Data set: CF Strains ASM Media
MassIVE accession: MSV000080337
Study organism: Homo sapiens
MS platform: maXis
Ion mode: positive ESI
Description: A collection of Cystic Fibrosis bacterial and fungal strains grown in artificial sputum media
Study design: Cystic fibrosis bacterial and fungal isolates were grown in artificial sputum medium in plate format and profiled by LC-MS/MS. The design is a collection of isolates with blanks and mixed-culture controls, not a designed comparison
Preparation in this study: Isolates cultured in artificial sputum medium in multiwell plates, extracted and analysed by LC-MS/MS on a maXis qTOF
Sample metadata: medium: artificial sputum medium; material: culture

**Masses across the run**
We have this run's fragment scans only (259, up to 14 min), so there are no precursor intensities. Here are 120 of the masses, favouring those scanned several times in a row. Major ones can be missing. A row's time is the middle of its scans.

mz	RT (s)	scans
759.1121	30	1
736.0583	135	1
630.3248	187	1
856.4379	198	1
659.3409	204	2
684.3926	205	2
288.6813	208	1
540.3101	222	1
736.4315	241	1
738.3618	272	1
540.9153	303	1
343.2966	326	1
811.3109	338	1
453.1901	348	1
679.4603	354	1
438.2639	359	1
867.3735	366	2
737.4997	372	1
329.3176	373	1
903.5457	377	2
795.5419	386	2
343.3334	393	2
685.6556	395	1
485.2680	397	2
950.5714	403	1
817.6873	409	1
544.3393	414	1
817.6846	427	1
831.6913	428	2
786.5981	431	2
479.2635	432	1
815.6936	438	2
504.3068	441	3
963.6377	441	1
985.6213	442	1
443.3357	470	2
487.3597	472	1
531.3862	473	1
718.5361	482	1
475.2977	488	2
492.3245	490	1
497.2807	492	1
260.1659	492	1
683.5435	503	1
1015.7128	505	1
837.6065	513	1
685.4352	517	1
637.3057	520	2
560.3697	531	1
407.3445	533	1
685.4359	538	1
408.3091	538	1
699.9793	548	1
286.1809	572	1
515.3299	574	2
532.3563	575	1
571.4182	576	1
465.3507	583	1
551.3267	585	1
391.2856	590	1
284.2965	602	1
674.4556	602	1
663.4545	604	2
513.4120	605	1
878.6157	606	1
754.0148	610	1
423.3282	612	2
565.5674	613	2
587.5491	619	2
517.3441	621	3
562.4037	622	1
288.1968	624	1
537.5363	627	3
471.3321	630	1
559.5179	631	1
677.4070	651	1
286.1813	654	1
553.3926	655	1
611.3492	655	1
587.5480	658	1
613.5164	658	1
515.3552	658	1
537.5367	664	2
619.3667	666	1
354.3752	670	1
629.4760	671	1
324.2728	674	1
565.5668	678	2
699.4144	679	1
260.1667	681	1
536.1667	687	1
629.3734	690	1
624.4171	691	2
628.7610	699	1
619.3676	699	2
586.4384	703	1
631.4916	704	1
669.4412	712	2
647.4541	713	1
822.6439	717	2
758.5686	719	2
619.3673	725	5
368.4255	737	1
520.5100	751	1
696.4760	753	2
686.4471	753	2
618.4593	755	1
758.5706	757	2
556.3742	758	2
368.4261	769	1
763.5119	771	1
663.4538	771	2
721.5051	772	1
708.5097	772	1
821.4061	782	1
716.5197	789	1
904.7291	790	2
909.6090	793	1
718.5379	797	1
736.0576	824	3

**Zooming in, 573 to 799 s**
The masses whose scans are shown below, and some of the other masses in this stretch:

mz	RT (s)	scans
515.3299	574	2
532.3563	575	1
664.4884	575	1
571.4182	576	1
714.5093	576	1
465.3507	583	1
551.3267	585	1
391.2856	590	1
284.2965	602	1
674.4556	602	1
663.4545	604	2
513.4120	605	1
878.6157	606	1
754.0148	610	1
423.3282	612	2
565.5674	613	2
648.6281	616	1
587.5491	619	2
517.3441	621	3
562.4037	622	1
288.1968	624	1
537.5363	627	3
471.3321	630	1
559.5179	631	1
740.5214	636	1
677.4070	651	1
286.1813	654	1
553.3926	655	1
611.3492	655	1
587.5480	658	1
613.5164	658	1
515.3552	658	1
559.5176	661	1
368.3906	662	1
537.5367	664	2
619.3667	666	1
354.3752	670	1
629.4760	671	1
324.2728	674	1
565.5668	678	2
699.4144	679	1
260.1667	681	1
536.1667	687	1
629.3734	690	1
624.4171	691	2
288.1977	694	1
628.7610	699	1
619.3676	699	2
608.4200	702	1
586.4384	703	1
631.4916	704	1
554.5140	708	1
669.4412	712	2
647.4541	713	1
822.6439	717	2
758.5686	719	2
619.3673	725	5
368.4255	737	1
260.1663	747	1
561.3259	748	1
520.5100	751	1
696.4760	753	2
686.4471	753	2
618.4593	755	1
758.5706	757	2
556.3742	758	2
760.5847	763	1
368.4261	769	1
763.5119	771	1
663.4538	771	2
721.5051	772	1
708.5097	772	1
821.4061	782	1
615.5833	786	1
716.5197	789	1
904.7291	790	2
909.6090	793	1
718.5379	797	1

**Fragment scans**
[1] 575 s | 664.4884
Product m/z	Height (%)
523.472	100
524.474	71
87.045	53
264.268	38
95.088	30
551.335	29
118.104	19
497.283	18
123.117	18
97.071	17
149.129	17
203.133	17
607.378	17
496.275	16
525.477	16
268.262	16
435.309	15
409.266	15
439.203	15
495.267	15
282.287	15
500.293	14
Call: phosphatidylethanolamine; PE 30:0; C35H70NO8P; [M+H]+.
Assigned peaks:
87.045 C4H7O2+
123.117 C9H15+
264.268 C18H34N+
268.262 C17H34NO+
523.472 C33H63O4+

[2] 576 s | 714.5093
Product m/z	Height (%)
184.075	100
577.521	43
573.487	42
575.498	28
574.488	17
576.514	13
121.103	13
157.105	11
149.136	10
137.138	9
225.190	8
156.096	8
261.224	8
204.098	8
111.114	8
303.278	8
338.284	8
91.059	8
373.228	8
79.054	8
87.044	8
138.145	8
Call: Composition C39H73NO8P+; not identified further. Likely class: Glycerophospholipids.
Assigned peaks:
79.054 C6H7+
87.044 C4H7O2+
261.224 C18H29O+
573.487 C37H65O4+
577.521 C37H69O4+

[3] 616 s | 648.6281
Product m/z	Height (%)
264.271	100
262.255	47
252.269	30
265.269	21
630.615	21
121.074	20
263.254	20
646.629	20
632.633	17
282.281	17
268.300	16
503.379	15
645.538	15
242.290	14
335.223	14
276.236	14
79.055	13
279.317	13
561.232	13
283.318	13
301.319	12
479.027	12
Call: Lipid: Cer 42:2;O2 (C42H81NO3, [M+H]+). Sum composition; the individual chains are not resolved.
Assigned peaks:
79.055 C6H7+
252.269 C17H34N+
262.255 C18H32N+
264.271 C18H34N+
268.300 C18H38N+
282.281 C18H36NO+
630.615 C42H80NO2+

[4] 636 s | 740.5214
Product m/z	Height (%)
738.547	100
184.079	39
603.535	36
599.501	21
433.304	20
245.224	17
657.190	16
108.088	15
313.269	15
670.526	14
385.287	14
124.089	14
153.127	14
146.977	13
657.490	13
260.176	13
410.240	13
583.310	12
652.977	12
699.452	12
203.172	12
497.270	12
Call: Ion formula probably C41H75NO8P+.

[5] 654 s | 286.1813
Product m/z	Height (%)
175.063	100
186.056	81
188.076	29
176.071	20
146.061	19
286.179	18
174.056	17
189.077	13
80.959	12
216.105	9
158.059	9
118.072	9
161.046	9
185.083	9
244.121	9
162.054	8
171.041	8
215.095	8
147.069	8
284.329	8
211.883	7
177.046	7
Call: Ion C18H24NO2+, likely [M+H]+ of C18H23NO2; structure open. Likely class: Quinolines and derivatives.
Candidates for C18H23NO2 [M+H]+, with the chance of each:
1-hydroxy-2-(non-1-en-1-yl)quinolin-4-one, CCCCCCCC=Cc1cc(=O)c2ccccc2n1O, p=0.14
1-hydroxy-2-[(E)-non-2-enyl]quinolin-4-one, CCCCCCC=CCc1cc(=O)c2ccccc2n1O, p=0.06
none of these, p=0.80
Assigned peaks:
146.061 C9H8NO+
158.059 C10H8NO+
162.054 C9H8NO2+
174.056 C10H8NO2+
176.071 C10H10NO2+
186.056 C11H8NO2+
286.179 precursor

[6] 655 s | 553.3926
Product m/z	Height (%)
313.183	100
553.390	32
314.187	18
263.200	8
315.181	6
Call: Ion C30H58NaO5S+, likely [M+Na]+ of C30H58O5S; structure open.
Candidates for C30H58O5S [M+Na]+, with the chance of each:
Didodecyl 3,3'-sulphinylbispropionate, CCCCCCCCCCCCOC(=O)CC[S+]([O-])CCC(=O)OCCCCCCCCCCCC, p=0.37
none of these, p=0.63

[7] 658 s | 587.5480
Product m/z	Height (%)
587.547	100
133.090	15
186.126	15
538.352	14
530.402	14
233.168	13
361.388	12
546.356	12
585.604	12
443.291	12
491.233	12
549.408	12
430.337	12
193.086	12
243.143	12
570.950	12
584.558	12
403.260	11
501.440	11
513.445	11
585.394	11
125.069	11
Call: Ion formula probably C36H72N2NaO2+. This ion alone may not settle the call. Much of the strong signal is not assigned to this ion.

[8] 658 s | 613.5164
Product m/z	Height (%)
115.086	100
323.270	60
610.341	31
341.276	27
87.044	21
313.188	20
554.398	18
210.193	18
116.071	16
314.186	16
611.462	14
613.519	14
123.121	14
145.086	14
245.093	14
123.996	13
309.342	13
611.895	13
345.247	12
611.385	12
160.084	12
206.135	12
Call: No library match. No confident formula. By mass alone: 116.071 C5H10NO2+, 115.086 C5H11N2O+, 87.044 C4H7O2+.

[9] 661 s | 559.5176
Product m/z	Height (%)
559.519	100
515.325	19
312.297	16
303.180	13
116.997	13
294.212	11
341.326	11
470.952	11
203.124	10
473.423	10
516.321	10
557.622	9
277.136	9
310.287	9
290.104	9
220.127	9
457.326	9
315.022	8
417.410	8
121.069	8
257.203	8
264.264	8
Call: Ion formula probably C34H68N2NaO2+. This ion alone may not settle the call.

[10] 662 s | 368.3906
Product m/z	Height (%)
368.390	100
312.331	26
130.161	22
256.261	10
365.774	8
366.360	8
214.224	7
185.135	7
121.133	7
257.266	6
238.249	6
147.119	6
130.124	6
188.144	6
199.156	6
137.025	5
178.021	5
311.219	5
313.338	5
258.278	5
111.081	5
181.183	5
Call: Ion formula probably C24H50NO+. A better scan would help confirm this.

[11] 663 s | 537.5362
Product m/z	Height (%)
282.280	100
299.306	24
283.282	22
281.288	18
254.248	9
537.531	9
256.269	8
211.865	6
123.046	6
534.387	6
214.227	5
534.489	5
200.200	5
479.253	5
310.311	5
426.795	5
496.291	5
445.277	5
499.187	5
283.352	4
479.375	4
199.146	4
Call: Ion formula probably C34H69N2O2+. Likely class: Fatty Acyls.
Candidates for C34H68N2O2 [M+H]+, with the chance of each:
N-[2-(hexadecanoylamino)ethyl]hexadecanamide, CCCCCCCCCCCCCCCC(=O)NCCNC(=O)CCCCCCCCCCCCCCC, p=0.37
none of these, p=0.63
Assigned peaks:
200.200 C12H26NO+
254.248 C16H32NO+
282.280 C18H36NO+
299.306 C18H39N2O+
310.311 C20H40NO+
537.531 precursor

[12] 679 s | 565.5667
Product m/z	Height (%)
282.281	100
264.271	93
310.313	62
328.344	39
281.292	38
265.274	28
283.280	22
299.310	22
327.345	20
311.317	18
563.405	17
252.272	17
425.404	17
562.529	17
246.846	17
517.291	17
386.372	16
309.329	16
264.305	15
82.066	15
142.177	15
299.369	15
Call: Ion formula probably C36H73N2O2+. Much of the strong signal is not assigned to this ion.

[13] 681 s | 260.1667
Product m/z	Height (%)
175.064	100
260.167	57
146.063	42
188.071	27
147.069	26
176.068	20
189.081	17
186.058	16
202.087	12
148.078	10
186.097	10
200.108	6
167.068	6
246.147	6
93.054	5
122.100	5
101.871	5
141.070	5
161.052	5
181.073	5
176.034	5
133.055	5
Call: Ion C16H22NO2+, likely [M+H]+ of C16H21NO2; structure open. A better scan would help confirm this.
Candidates for C16H21NO2 [M+H]+, with the chance of each:
2-heptyl-3-hydroxy-4(1H)-Quinolone, CCCCCCCc1nc2ccccc2c(O)c1O, p=0.11
none of these, p=0.89
Assigned peaks:
141.070 C11H9+
188.071 C11H10NO2+
200.108 C13H14NO+
202.087 C12H12NO2+
260.167 precursor

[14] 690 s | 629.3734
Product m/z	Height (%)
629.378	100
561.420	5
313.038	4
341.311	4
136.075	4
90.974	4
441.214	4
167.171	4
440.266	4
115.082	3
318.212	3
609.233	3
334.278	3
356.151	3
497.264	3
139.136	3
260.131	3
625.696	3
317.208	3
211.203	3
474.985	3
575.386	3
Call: Ion formula probably C38H55NaO4P+. This ion alone may not settle the call.

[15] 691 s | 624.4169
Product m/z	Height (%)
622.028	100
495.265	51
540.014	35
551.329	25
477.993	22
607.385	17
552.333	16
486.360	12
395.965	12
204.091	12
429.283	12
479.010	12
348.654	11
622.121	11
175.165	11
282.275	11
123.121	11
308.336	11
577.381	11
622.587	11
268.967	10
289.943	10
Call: Ion formula probably C38H59NO4P+. This ion alone may not settle the call. Much of the strong signal is not assigned to this ion.

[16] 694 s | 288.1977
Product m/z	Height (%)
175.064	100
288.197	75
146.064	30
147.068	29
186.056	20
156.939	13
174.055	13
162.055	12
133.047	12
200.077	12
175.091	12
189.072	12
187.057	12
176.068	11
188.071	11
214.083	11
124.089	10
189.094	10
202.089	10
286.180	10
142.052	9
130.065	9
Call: Ion formula probably C18H26NO2+. Likely class: Quinolines and derivatives.
Assigned peaks:
130.065 C9H8N+
162.055 C9H8NO2+
174.055 C10H8NO2+
188.071 C11H10NO2+
288.197 precursor

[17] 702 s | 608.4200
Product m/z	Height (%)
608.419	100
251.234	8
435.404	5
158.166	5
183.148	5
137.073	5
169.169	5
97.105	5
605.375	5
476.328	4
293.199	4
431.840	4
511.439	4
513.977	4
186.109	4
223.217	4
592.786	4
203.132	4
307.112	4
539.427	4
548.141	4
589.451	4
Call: Ion formula probably C36H60NNaO3P+. This ion alone may not settle the call.

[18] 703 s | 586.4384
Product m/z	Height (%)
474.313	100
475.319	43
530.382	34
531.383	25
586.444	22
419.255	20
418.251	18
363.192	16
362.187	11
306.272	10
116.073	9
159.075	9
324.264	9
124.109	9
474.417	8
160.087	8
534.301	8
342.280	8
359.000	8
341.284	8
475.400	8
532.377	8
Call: Ion C36H61NO3P+, likely [M+H]+ of C36H60NO3P; structure open. Likely class: Benzene and substituted derivatives. A better scan would help confirm this.
Candidates for C36H60NO3P [M+H]+, with the chance of each:
CCCCN(CCCC)P(=O)(Oc1ccc(C(C)(C)C)cc1C(C)(C)C)Oc1ccc(C(C)(C)C)cc1C(C)(C)C (in silico), p=0.09
CC(C)(C)c1cc(C(C)(C)C)c(OP(N)(=O)Oc2c(C(C)(C)C)cc(C(C)(C)C)cc2C(C)(C)C)c(C(C)(C)C)c1 (in silico), p=0.03
none of these, p=0.88
Assigned peaks:
324.264 C16H39NO3P+
362.187 C20H29NO3P+
418.251 C24H37NO3P+
474.313 C28H45NO3P+
586.444 precursor

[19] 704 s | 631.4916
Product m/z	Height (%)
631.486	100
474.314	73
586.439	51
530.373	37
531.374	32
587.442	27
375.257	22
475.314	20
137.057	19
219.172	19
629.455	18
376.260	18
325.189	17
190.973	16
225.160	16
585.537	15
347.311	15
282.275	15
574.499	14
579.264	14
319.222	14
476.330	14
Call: Ion formula probably C37H68NaO6+. A better scan would help confirm this. Much of the strong signal is not assigned to this ion.

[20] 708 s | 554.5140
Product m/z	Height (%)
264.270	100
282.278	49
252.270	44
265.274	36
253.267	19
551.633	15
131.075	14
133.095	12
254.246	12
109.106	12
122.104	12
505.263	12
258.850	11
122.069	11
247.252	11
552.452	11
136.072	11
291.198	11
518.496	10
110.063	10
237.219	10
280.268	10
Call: Probably Cer 34:1;O3, C34H67NO4, as [M+H]+.
Assigned peaks:
252.270 C17H34N+
254.246 C16H32NO+
264.270 C18H34N+
282.278 C18H36NO+
518.496 C34H64NO2+

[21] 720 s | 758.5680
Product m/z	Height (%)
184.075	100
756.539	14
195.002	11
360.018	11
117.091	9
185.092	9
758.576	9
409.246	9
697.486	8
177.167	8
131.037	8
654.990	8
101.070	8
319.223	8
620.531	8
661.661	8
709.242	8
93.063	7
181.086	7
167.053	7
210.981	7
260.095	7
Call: Level 3: PC 34:2 | C42H80NO8P | [M+H]+.
Assigned peaks:
117.091 C6H13O2+
181.086 C10H13O3+
185.092 C6H18O4P+
758.576 precursor

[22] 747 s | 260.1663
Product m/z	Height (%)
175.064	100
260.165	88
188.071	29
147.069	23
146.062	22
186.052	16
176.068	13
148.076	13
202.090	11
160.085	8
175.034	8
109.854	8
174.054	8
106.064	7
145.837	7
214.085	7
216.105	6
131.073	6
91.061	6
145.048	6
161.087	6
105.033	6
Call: Ion C16H22NO2+, likely [M+H]+ of C16H21NO2; structure open.

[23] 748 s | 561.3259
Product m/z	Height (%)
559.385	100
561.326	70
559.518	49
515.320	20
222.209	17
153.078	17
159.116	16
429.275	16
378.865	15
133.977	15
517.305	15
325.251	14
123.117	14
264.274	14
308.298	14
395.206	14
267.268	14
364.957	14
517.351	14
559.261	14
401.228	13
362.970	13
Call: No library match. No confident formula. Mass differences fit CH2O2 to 515.320. By mass alone: 123.117 C9H15+.

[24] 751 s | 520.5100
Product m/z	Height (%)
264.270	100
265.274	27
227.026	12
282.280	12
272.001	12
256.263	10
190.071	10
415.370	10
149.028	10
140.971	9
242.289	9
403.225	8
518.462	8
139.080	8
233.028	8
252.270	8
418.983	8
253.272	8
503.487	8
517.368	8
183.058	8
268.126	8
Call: Level 3: Cer 18:1;O2/16:0 | C34H67NO3 | [M+H-H2O]+.
Assigned peaks:
252.270 C17H34N+
256.263 C16H34NO+
264.270 C18H34N+
282.280 C18H36NO+

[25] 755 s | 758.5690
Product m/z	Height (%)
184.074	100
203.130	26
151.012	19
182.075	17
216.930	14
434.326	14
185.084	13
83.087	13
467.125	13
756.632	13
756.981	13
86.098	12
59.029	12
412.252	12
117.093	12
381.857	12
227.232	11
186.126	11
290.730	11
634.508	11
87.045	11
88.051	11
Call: [M+H]+ of PC 34:2, C42H80NO8P (rule-based lipid annotation).
Assigned peaks:
83.087 C6H11+
87.045 C4H7O2+
434.326 C26H44NO4+

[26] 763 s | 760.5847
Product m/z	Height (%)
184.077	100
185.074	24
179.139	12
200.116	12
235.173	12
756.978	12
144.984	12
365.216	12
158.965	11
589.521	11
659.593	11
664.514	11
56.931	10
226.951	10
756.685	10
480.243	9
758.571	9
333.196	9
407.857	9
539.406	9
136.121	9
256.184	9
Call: Probably PC 34:1, C42H82NO8P, as [M+H]+.
Assigned peaks:
184.077 C12H10NO+
539.406 C28H60O7P+
589.521 C38H69O4+

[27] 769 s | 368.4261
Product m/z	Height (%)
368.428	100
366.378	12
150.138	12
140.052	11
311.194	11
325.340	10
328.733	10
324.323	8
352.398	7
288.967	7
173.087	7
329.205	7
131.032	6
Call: Ion formula probably C25H54N+. A better scan would help confirm this.

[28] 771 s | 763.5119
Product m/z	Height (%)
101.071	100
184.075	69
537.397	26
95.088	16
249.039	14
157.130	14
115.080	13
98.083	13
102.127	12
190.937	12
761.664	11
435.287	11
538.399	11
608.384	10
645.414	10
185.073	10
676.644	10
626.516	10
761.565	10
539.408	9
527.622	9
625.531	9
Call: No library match. No confident formula. By mass alone: 102.127 C6H16N+, 101.071 C4H9N2O+.

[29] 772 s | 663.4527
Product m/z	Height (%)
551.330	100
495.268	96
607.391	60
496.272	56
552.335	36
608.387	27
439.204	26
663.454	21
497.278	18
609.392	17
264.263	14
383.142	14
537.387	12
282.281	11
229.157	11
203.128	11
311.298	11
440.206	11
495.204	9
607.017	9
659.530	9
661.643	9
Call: Tentative: Tris(2,4-di-tert-butylphenyl)phosphate (C42H63O4P, [M+H]+), CC(C)(C)c1ccc(OP(=O)(Oc2ccc(C(C)(C)C)cc2C(C)(C)C)Oc2ccc(C(C)(C)C)cc2C(C)(C)C)c(C(C)(C)C)c1, or a close isomer. Belongs to Organic phosphoric acids and derivatives.
Assigned peaks:
383.142 C22H24O4P+
439.204 C26H32O4P+
495.268 C30H40O4P+
497.278 C30H42O4P+
551.330 C34H48O4P+
607.391 C38H56O4P+
663.454 precursor

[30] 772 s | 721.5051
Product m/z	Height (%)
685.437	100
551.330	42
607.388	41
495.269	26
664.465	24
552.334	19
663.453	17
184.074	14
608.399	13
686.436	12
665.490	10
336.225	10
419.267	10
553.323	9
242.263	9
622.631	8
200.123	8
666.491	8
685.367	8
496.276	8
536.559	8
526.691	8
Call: Ion formula probably C44H70N2O4P+. This ion alone may not settle the call.
Assigned peaks:
495.269 C30H40O4P+
551.330 C34H48O4P+
553.323 C32H46N2O4P+
607.388 C38H56O4P+
663.453 C42H64O4P+

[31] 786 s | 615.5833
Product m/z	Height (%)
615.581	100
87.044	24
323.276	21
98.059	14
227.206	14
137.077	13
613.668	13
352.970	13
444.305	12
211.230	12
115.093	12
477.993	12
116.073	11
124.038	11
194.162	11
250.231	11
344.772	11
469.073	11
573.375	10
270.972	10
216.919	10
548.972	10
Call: Ion formula probably C38H76N2NaO2+. This ion alone may not settle the call.

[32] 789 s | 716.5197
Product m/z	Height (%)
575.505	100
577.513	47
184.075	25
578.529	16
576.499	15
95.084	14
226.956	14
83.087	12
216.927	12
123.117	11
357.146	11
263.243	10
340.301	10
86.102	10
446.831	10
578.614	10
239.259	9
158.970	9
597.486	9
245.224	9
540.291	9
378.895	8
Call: Ion formula probably C39H75NO8P+. Likely class: Glycerophospholipids.
Assigned peaks:
83.087 C6H11+
123.117 C9H15+
158.970 CH4O7P+
245.224 C18H29+
340.301 C24H38N+
575.505 C37H67O4+
576.499 C36H66NO4+
597.486 C32H70O7P+

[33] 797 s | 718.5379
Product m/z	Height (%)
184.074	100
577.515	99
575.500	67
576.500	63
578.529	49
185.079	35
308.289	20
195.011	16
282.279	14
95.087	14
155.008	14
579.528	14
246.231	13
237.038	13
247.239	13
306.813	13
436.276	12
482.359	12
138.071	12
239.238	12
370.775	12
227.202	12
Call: Composition C39H77NO8P+; not identified further. Likely class: Glycerophospholipids.
Assigned peaks:
95.087 C7H11+
184.074 C5H15NO4P+
227.202 C14H27O2+
239.238 C16H31O+
282.279 C18H36NO+
482.359 C24H53NO6P+
576.500 C36H66NO4+
578.529 C33H73NO4P+

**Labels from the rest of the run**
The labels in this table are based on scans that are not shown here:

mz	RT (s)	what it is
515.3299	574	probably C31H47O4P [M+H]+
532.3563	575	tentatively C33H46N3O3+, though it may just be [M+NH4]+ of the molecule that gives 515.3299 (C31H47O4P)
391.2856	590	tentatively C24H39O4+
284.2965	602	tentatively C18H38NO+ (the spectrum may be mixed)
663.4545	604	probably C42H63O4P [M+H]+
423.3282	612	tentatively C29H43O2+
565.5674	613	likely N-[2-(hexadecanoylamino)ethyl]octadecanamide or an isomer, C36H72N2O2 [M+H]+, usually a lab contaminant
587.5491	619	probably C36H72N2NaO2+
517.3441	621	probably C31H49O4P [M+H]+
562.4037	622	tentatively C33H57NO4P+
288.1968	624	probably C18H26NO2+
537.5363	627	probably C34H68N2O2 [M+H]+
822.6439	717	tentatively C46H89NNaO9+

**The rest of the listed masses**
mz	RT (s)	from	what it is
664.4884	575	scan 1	PE 30:0, C35H70NO8P [M+H]+
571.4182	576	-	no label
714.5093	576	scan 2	C39H73NO8P+
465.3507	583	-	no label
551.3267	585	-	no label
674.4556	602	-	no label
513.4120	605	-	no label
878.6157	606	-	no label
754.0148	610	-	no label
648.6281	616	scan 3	Cer 42:2;O2, C42H81NO3 [M+H]+
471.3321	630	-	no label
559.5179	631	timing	probably [M+Na]+ of the molecule that gives 537.5363 (C34H68N2O2)
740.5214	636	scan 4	tentatively C41H75NO8P+
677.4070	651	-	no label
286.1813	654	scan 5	probably C18H23NO2 [M+H]+
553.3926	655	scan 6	probably C30H58O5S [M+Na]+
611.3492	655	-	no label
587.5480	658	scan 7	tentatively C36H72N2NaO2+ (the spectrum may be mixed)
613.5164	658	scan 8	no label
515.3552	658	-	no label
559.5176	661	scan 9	tentatively C34H68N2NaO2+
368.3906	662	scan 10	tentatively C24H50NO+
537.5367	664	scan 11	tentatively C34H69N2O2+
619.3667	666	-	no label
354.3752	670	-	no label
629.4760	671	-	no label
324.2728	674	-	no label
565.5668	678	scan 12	tentatively C36H73N2O2+ (the spectrum may be mixed)
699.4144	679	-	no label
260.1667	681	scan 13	probably C16H21NO2 [M+H]+
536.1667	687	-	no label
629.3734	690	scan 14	tentatively C38H55NaO4P+
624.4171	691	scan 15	tentatively C38H59NO4P+ (the spectrum may be mixed)
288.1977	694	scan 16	tentatively C18H26NO2+
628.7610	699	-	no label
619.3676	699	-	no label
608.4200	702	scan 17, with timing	probably [M+Na]+ of the molecule that gives 586.4384 (C36H60NO3P)
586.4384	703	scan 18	probably C36H60NO3P [M+H]+
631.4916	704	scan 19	tentatively C37H68NaO6+ (the spectrum may be mixed)
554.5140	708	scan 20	likely Cer 34:1;O3, C34H67NO4 [M+H]+
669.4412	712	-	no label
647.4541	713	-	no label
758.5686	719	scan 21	PC 34:2, C42H80NO8P [M+H]+
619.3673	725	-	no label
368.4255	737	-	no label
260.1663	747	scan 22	probably C16H21NO2 [M+H]+
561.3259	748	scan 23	no label
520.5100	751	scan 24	Cer 18:1;O2/16:0, C34H67NO3 [M+H-H2O]+
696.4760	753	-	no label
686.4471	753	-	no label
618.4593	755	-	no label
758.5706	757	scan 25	PC 34:2, C42H80NO8P [M+H]+
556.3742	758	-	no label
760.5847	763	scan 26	likely PC 34:1, C42H82NO8P [M+H]+
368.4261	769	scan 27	tentatively C25H54N+
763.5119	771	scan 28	no label
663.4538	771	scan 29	tentatively Tris(2,4-di-tert-butylphenyl)phosphate or an isomer, C42H63O4P [M+H]+, usually a lab contaminant
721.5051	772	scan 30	tentatively C44H70N2O4P+
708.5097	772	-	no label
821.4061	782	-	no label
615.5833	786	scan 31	tentatively C38H76N2NaO2+
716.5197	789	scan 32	tentatively C39H75NO8P+
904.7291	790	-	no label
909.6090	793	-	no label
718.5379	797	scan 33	C39H77NO8P+

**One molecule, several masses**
- At 627 s, 2 masses probably come from one molecule, C34H68N2O2: 537.5363 [M+H]+ and 559.5179 [M+Na]+.
- At 703 s, 2 masses probably come from one molecule, C36H60NO3P: 586.4384 [M+H]+ and 608.4200 [M+Na]+.